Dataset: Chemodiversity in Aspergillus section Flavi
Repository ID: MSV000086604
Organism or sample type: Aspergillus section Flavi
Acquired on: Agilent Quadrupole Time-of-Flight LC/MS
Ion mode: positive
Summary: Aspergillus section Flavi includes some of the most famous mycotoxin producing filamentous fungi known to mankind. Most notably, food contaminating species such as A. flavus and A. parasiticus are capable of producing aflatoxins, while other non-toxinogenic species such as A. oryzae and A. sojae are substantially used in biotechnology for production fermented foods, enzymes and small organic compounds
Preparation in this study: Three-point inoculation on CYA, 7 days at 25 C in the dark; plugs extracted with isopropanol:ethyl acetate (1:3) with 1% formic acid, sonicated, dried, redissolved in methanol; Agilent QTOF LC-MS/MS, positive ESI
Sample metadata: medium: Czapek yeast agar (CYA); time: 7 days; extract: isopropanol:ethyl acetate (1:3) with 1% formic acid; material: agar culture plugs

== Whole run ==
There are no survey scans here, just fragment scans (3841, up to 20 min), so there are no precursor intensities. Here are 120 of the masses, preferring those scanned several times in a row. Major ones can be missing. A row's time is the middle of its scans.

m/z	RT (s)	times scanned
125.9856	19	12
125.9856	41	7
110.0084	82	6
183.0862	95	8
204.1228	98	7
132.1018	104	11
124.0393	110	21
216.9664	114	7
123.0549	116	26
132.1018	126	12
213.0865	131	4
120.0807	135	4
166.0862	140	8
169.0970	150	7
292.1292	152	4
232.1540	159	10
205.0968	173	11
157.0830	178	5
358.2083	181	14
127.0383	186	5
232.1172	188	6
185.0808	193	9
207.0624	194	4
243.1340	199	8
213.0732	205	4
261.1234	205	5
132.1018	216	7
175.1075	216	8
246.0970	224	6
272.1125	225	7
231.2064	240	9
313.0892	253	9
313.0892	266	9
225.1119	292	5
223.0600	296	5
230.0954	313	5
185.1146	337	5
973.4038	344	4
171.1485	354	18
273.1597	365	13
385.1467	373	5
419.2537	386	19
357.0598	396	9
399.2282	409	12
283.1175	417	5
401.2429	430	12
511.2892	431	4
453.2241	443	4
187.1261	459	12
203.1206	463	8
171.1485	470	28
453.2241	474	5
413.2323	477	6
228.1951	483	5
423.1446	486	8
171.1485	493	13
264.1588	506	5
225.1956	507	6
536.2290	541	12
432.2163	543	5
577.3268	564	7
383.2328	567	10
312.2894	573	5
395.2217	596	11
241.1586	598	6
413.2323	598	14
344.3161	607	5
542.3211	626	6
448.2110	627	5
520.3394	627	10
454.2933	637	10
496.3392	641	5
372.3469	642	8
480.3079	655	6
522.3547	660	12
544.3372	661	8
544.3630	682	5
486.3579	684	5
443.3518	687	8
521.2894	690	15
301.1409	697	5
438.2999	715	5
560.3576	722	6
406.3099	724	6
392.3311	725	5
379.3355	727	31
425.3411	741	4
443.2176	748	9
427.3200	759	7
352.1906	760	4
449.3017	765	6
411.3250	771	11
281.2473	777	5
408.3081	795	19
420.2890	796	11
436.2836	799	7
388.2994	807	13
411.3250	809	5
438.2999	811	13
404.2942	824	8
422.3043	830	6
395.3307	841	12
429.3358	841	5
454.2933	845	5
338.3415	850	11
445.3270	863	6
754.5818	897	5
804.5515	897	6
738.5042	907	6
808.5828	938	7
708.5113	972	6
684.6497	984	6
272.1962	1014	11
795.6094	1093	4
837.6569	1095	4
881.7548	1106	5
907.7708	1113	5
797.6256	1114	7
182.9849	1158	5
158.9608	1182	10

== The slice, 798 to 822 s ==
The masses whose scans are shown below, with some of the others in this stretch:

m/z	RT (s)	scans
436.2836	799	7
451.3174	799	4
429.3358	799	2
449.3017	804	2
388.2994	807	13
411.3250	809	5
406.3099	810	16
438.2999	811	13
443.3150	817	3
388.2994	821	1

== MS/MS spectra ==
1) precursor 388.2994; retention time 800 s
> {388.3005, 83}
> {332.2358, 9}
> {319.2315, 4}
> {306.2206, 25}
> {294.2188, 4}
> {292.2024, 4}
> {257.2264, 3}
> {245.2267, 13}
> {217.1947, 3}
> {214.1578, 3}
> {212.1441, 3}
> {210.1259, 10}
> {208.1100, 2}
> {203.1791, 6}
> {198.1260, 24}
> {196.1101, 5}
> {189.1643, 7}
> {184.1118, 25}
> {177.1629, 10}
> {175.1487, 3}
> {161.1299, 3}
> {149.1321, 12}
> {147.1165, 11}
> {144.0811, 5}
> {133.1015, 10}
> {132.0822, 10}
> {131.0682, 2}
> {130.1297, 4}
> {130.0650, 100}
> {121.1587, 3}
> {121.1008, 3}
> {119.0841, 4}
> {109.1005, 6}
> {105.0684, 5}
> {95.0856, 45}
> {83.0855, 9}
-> Ion formula C28H38N+; adduct and structure open.
Annotated peaks: 83.0855 = C6H11+; 95.0856 = C7H11+; 109.1005 = C8H13+; 130.0650 = C9H8N+; 133.1015 = C10H13+; 144.0811 = C10H10N+; 147.1165 = C11H15+; 149.1321 = C11H17+; 177.1629 = C13H21+; 184.1118 = C13H14N+; 189.1643 = C14H21+; 203.1791 = C15H23+; 245.2267 = C18H29+; 306.2206 = C22H28N+ loss of C6H10; 332.2358 = C24H30N+ loss of C4H8; 388.3005 = precursor

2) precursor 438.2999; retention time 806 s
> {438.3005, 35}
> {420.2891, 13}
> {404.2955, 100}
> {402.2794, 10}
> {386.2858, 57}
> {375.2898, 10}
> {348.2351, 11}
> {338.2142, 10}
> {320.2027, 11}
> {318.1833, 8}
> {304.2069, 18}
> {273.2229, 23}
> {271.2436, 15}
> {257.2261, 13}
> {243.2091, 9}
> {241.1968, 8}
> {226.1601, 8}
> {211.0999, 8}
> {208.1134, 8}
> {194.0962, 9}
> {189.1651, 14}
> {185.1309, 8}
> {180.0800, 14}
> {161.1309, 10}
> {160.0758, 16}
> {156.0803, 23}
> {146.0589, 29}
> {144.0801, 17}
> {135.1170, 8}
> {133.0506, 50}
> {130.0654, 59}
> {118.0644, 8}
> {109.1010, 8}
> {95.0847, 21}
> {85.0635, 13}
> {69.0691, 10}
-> Best ion formula, uncertain: C28H40NO3+.

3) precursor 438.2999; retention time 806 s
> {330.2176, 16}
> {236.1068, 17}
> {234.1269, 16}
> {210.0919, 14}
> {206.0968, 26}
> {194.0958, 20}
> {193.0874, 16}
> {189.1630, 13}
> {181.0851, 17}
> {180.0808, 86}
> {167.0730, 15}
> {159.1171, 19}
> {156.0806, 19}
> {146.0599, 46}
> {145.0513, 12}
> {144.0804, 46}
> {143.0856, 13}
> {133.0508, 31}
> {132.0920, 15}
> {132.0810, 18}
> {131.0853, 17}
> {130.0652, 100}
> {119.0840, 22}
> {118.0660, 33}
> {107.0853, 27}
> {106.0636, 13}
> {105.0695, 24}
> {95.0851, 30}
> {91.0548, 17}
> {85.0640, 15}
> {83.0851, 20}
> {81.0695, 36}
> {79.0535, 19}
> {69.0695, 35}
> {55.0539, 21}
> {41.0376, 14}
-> Best ion formula, uncertain: C28H40NO3+.
Annotated peaks: 41.0376 = C3H5+; 55.0539 = C4H7+; 69.0695 = C5H9+; 79.0535 = C6H7+; 81.0695 = C6H9+; 83.0851 = C6H11+; 85.0640 = C5H9O+; 91.0548 = C7H7+; 95.0851 = C7H11+; 105.0695 = C8H9+; 107.0853 = C8H11+; 130.0652 = C9H8N+; 131.0853 = C10H11+; 132.0810 = C9H10N+; 143.0856 = C11H11+; 144.0804 = C10H10N+; 145.0513 = C9H7NO+•; 146.0599 = C9H8NO+; 156.0806 = C11H10N+; 159.1171 = C12H15+; 167.0730 = C12H9N+•; 180.0808 = C13H10N+; 189.1630 = C14H21+; 193.0874 = C14H11N+•; 194.0958 = C14H12N+; 206.0968 = C15H12N+; 210.0919 = C14H12NO+; 234.1269 = C17H16N+; 236.1068 = C16H14NO+; 330.2176 = C21H30O3+•

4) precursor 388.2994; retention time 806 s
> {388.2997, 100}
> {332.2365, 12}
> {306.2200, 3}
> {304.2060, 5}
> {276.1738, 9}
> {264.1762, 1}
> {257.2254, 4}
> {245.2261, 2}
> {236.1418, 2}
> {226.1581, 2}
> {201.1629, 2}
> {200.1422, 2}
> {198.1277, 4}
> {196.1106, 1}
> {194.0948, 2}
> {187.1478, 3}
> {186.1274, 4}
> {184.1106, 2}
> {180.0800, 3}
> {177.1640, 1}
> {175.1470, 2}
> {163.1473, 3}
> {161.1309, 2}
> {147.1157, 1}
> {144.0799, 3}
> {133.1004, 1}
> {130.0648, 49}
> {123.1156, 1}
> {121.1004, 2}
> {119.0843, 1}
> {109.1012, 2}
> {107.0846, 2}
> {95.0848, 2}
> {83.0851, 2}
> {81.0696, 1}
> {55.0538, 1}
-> Ion formula C28H38N+; adduct and structure open.
Annotated peaks: 95.0848 = C7H11+; 107.0846 = C8H11+; 130.0648 = C9H8N+; 144.0799 = C10H10N+; 163.1473 = C12H19+; 175.1470 = C13H19+; 180.0800 = C13H10N+; 186.1274 = C13H16N+; 187.1478 = C14H19+; 198.1277 = C14H16N+; 200.1422 = C14H18N+; 226.1581 = C16H20N+; 257.2254 = C19H29+; 276.1738 = C20H22N+; 304.2060 = C22H26N+ loss of C6H12; 306.2200 = C22H28N+ loss of C6H10; 332.2365 = C24H30N+ loss of C4H8; 388.2997 = precursor

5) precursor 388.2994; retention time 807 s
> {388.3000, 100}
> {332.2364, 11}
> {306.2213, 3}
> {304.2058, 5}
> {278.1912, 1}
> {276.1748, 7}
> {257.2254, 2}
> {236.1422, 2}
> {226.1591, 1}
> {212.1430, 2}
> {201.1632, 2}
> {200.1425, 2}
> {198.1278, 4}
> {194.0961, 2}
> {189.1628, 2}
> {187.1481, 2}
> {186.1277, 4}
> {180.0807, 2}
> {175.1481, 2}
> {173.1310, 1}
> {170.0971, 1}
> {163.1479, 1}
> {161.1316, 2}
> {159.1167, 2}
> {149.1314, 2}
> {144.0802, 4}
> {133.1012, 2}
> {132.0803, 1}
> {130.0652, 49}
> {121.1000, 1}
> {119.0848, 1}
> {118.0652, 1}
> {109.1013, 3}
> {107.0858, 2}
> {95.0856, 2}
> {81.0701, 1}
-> Ion formula C28H38N+; adduct and structure open.
Annotated peaks: 109.1013 = C8H13+; 130.0652 = C9H8N+; 144.0802 = C10H10N+; 180.0807 = C13H10N+; 186.1277 = C13H16N+; 187.1481 = C14H19+; 198.1278 = C14H16N+; 201.1632 = C15H21+; 236.1422 = C17H18N+; 257.2254 = C19H29+; 276.1748 = C20H22N+; 304.2058 = C22H26N+ loss of C6H12; 306.2213 = C22H28N+ loss of C6H10; 332.2364 = C24H30N+ loss of C4H8; 388.3000 = precursor

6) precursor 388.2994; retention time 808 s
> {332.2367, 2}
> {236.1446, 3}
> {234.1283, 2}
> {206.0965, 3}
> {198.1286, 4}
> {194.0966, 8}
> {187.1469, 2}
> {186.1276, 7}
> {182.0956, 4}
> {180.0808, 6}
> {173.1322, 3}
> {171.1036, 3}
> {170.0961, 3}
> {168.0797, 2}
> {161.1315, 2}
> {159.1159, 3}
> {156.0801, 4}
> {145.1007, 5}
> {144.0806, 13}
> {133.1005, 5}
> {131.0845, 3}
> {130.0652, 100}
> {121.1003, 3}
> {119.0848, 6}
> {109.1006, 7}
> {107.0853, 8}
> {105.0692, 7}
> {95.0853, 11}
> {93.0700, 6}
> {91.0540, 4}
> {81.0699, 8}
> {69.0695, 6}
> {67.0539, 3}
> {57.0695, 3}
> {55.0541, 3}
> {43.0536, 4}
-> Best ion formula, uncertain: C28H38N+.
Annotated peaks: 43.0536 = C3H7+; 69.0695 = C5H9+; 81.0699 = C6H9+; 93.0700 = C7H9+; 95.0853 = C7H11+; 105.0692 = C8H9+; 107.0853 = C8H11+; 109.1006 = C8H13+; 119.0848 = C9H11+; 130.0652 = C9H8N+; 133.1005 = C10H13+; 144.0806 = C10H10N+; 145.1007 = C11H13+; 180.0808 = C13H10N+; 186.1276 = C13H16N+; 194.0966 = C14H12N+

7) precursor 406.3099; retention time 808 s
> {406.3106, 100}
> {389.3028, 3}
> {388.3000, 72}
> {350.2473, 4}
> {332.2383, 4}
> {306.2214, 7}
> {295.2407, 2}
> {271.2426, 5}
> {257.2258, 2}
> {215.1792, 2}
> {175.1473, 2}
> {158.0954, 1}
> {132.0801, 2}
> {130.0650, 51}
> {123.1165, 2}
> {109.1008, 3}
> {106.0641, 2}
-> Ion C28H40NO+, likely [M+H]+ of C28H39NO; structure open.
Chance of each structure for C28H39NO [M+H]+: Nominine, C=C1CCC2(C)C(C)CCC(O)C2(CCC=C(C)C)C1Cc1c[nH]c2ccccc12 (7%); Aflavinine, CC(C)C1=C(c2c[nH]c3ccccc23)C2C(C)CCC3(C)C(C)CCC(O)C23CC1 (3%); other (90%)
Annotated peaks: 109.1008 = C8H13+; 130.0650 = C9H8N+; 271.2426 = C20H31+; 306.2214 = C22H28N+; 350.2473 = C24H32NO+ loss of C4H8; 388.3000 = C28H38N+ loss of H2O; 406.3106 = precursor

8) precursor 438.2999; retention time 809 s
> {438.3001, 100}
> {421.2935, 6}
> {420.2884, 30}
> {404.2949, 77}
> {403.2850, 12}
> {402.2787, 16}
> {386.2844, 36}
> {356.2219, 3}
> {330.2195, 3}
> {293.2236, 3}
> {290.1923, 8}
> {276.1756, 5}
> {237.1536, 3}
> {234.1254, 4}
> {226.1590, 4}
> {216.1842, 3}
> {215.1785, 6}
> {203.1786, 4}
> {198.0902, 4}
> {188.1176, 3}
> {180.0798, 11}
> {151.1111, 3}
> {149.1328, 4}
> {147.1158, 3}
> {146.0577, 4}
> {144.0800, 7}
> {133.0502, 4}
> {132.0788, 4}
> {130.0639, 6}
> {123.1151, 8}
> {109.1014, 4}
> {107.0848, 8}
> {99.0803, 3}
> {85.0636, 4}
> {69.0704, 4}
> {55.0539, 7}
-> Ion C28H40NO3+, likely [M+H]+ of C28H39NO3; structure open.

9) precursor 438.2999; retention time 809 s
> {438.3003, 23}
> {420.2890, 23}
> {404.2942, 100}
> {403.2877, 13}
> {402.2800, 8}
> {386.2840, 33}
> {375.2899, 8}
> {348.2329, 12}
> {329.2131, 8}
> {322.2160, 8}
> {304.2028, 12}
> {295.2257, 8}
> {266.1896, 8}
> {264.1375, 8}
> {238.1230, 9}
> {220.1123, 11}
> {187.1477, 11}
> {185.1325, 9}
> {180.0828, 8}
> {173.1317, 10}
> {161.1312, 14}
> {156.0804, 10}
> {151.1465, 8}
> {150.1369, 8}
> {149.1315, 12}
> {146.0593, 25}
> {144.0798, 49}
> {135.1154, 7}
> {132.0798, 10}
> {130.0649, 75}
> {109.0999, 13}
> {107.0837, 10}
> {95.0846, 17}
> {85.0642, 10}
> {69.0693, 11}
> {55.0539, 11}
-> Ion C28H40NO3+, likely [M+H]+ of C28H39NO3; structure open.
Annotated peaks: 55.0539 = C4H7+; 69.0693 = C5H9+; 85.0642 = C5H9O+; 95.0846 = C7H11+; 130.0649 = C9H8N+; 132.0798 = C9H10N+; 144.0798 = C10H10N+; 146.0593 = C9H8NO+; 149.1315 = C11H17+; 156.0804 = C11H10N+; 173.1317 = C13H17+; 185.1325 = C14H17+; 187.1477 = C14H19+; 220.1123 = C16H14N+; 238.1230 = C16H16NO+; 264.1375 = C18H18NO+; 266.1896 = C19H24N+; 295.2257 = C18H31O3+; 304.2028 = C19H28O3+•; 322.2160 = C22H28NO+; 348.2329 = C24H30NO+ loss of C4H10O2; 402.2800 = C28H36NO+ loss of 2 H2O; 403.2877 = C28H37NO+•; 420.2890 = C28H38NO2+ loss of H2O; 438.3003 = precursor

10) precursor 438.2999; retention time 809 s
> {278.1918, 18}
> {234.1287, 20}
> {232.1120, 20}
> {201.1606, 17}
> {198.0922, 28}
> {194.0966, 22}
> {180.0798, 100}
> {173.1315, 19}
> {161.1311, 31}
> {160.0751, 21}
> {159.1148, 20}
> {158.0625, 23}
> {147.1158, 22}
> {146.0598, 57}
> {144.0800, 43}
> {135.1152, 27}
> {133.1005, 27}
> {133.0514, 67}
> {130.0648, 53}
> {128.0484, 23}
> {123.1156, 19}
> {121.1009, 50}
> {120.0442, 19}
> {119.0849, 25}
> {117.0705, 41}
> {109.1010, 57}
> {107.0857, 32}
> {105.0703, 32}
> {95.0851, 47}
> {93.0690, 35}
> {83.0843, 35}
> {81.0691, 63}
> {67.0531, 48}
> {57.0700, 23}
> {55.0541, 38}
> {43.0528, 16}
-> Best ion formula, uncertain: C28H40NO3+.
Annotated peaks: 55.0541 = C4H7+; 57.0700 = C4H9+; 67.0531 = C5H7+; 81.0691 = C6H9+; 93.0690 = C7H9+; 95.0851 = C7H11+; 105.0703 = C8H9+; 107.0857 = C8H11+; 109.1010 = C8H13+; 117.0705 = C9H9+; 119.0849 = C9H11+; 120.0442 = C7H6NO+; 121.1009 = C9H13+; 123.1156 = C9H15+; 128.0484 = C9H6N+; 130.0648 = C9H8N+; 133.0514 = C8H7NO+•; 133.1005 = C10H13+; 144.0800 = C10H10N+; 146.0598 = C9H8NO+; 147.1158 = C11H15+; 160.0751 = C10H10NO+; 173.1315 = C13H17+; 180.0798 = C13H10N+; 194.0966 = C14H12N+; 232.1120 = C17H14N+

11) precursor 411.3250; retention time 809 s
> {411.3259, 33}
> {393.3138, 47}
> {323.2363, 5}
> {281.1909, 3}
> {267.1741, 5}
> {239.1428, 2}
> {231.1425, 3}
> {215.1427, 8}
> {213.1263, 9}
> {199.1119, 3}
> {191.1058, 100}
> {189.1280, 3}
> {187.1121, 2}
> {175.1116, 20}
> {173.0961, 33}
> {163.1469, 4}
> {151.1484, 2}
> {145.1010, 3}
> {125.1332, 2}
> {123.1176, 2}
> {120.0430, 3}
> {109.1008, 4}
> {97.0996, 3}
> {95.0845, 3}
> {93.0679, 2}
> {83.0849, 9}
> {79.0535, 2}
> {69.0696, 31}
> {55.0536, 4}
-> Ion C28H43O2+, likely [M+H]+ of C28H42O2; structure open.
Chance of each structure: CC(C)C(C)C=CC(C)C1CCC2C3=C(CCC21C)C1(C)CCC(O)CC1=CC3=O as [M+H]+ (44%); Ergosterol peroxide, CC(C)C(C)C=CC(C)C1CCC2C1(C)CCC1C23C=CC2(CC(O)CCC12C)OO3 as [M+H-H2O]+ (4%); other (52%)
Annotated peaks: 69.0696 = C5H9+; 83.0849 = C6H11+; 109.1008 = C8H13+; 163.1469 = C12H19+; 173.0961 = C12H13O+; 175.1116 = C12H15O+; 191.1058 = C12H15O2+; 213.1263 = C15H17O+; 215.1427 = C15H19O+; 267.1741 = C19H23O+; 323.2363 = C23H31O+ loss of C5H12O; 393.3138 = C28H41O+ loss of H2O; 411.3259 = precursor

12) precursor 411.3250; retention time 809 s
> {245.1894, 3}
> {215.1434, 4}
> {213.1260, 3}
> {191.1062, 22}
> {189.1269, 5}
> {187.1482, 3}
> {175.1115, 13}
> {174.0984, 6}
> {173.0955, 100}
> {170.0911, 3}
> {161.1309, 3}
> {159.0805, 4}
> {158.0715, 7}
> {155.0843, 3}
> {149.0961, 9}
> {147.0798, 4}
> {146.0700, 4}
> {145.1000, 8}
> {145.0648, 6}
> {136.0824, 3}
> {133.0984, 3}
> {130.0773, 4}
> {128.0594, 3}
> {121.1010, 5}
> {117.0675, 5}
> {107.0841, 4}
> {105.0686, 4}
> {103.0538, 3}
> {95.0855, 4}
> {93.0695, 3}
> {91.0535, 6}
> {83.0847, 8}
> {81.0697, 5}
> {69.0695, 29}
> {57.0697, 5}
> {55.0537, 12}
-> Ion C28H43O2+, likely [M+H]+ of C28H42O2; structure open.
Chance of each structure: CC(C)C(C)C=CC(C)C1CCC2C3=C(CCC21C)C1(C)CCC(O)CC1=CC3=O as [M+H]+ (38%); Ergosterol peroxide, CC(C)C(C)C=CC(C)C1CCC2C1(C)CCC1C23C=CC2(CC(O)CCC12C)OO3 as [M+H-H2O]+ (5%); other (57%)
Annotated peaks: 55.0537 = C4H7+; 57.0697 = C4H9+; 69.0695 = C5H9+; 81.0697 = C6H9+; 83.0847 = C6H11+; 91.0535 = C7H7+; 121.1010 = C9H13+; 145.0648 = C10H9O+; 145.1000 = C11H13+; 147.0798 = C10H11O+; 149.0961 = C10H13O+; 159.0805 = C11H11O+; 173.0955 = C12H13O+; 175.1115 = C12H15O+; 189.1269 = C13H17O+; 191.1062 = C12H15O2+

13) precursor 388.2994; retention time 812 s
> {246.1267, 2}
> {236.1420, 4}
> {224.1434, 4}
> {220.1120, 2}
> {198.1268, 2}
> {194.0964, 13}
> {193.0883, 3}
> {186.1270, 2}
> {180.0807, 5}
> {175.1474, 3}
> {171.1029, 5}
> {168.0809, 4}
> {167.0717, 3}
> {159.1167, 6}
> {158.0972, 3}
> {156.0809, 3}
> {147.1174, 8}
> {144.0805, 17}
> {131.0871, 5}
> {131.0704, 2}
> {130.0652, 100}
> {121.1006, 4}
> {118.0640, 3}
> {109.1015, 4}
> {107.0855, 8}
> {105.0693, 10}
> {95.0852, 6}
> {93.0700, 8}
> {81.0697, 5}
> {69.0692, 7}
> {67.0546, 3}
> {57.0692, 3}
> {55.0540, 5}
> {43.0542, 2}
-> Appears at about the same time as scan 7, and together they fit one molecule, C28H39NO, as [M+H]+ there and [M+H-H2O]+ here. That would make the ion C28H38N+.
Annotated peaks: 55.0540 = C4H7+; 69.0692 = C5H9+; 81.0697 = C6H9+; 93.0700 = C7H9+; 95.0852 = C7H11+; 105.0693 = C8H9+; 107.0855 = C8H11+; 109.1015 = C8H13+; 121.1006 = C9H13+; 130.0652 = C9H8N+; 144.0805 = C10H10N+; 147.1174 = C11H15+; 159.1167 = C12H15+; 180.0807 = C13H10N+; 194.0964 = C14H12N+

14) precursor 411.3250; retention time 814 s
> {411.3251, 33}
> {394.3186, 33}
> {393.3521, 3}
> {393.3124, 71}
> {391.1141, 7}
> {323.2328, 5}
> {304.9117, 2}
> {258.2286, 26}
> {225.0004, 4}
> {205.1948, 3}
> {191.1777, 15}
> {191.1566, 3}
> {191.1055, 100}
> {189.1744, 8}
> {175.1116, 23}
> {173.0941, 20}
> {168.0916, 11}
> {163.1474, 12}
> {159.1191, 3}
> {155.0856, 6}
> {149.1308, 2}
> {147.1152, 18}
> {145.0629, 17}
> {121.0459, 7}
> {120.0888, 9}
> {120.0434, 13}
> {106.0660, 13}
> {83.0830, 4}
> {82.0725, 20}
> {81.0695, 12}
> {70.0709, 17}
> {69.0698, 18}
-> Ion formula C28H43O2+; adduct and structure open.

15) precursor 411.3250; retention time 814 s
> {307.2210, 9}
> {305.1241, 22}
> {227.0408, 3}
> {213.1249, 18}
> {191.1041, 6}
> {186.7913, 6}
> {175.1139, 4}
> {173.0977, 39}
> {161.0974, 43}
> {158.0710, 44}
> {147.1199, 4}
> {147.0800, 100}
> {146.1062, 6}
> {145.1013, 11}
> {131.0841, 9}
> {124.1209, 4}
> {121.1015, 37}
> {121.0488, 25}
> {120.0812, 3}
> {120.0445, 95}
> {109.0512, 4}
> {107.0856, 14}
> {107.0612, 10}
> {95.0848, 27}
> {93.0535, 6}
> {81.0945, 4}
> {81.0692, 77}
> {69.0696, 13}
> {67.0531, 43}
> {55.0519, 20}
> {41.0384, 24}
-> Best ion formula, uncertain: C28H43O2+.
Annotated peaks: 41.0384 = C3H5+; 67.0531 = C5H7+; 69.0696 = C5H9+; 81.0692 = C6H9+; 95.0848 = C7H11+; 107.0856 = C8H11+; 121.1015 = C9H13+; 145.1013 = C11H13+; 147.0800 = C10H11O+

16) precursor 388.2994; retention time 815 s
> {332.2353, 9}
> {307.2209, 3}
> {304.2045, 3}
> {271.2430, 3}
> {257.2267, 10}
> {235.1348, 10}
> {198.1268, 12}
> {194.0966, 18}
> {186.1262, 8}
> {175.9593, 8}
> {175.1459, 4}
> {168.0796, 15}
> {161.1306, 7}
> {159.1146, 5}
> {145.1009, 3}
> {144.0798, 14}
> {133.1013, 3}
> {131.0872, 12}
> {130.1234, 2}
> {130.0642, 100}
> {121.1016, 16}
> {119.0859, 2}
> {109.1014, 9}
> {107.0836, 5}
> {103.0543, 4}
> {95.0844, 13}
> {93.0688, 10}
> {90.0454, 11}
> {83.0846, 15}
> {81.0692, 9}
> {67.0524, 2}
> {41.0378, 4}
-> Elutes with scan 7, and together they fit one molecule, C28H39NO, as [M+H]+ there and [M+H-H2O]+ here. So this ion is probably C28H38N+.
Annotated peaks: 81.0692 = C6H9+; 83.0846 = C6H11+; 90.0454 = C7H6+•; 93.0688 = C7H9+; 95.0844 = C7H11+; 103.0543 = C8H7+; 109.1014 = C8H13+; 121.1016 = C9H13+; 130.0642 = C9H8N+; 144.0798 = C10H10N+; 168.0796 = C12H10N+; 194.0966 = C14H12N+; 198.1268 = C14H16N+; 235.1348 = C17H17N+•; 257.2267 = C19H29+

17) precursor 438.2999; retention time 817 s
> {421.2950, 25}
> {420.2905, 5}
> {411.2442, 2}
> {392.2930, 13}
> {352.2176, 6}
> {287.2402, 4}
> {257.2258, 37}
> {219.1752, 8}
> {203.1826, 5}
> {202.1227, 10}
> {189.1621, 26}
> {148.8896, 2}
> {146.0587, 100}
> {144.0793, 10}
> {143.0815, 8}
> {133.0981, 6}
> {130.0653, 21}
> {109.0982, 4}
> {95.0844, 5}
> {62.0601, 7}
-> Best ion formula, uncertain: C28H40NO3+.

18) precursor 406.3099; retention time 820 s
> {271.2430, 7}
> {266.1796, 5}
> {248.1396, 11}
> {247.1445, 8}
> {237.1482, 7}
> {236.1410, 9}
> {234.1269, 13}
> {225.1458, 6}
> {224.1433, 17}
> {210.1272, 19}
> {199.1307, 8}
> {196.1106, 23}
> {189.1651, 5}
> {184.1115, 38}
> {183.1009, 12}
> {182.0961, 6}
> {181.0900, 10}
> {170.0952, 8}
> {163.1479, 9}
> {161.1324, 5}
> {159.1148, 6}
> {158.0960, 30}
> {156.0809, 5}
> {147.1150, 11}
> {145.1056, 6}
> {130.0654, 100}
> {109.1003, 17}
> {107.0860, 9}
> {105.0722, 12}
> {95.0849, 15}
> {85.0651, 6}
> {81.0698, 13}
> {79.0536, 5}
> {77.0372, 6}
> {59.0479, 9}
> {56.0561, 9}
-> Best ion formula, uncertain: C28H40NO+.
Annotated peaks: 79.0536 = C6H7+; 81.0698 = C6H9+; 85.0651 = C5H9O+; 95.0849 = C7H11+; 107.0860 = C8H11+; 109.1003 = C8H13+; 130.0654 = C9H8N+; 156.0809 = C11H10N+; 158.0960 = C11H12N+; 161.1324 = C12H17+; 163.1479 = C12H19+; 170.0952 = C12H12N+; 182.0961 = C13H12N+; 184.1115 = C13H14N+; 210.1272 = C15H16N+; 224.1433 = C16H18N+; 234.1269 = C17H16N+

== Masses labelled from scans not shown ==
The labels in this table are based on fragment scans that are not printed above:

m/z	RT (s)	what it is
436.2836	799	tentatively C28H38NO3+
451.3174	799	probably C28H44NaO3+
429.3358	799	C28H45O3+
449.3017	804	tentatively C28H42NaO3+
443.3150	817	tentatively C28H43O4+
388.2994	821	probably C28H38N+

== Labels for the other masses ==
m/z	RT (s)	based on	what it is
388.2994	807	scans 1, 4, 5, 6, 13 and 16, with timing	probably [M+H-H2O]+ of the molecule that gives 406.3099 (C28H39NO)
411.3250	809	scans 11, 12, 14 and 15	probably C28H42O2 [M+H]+
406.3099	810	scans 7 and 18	probably C28H39NO [M+H]+
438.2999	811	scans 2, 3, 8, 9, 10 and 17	probably C28H39NO3 [M+H]+

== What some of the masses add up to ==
- At 810 s, 2 masses probably come from one molecule, C28H39NO: 406.3099 [M+H]+ and 388.2994 [M+H-H2O]+.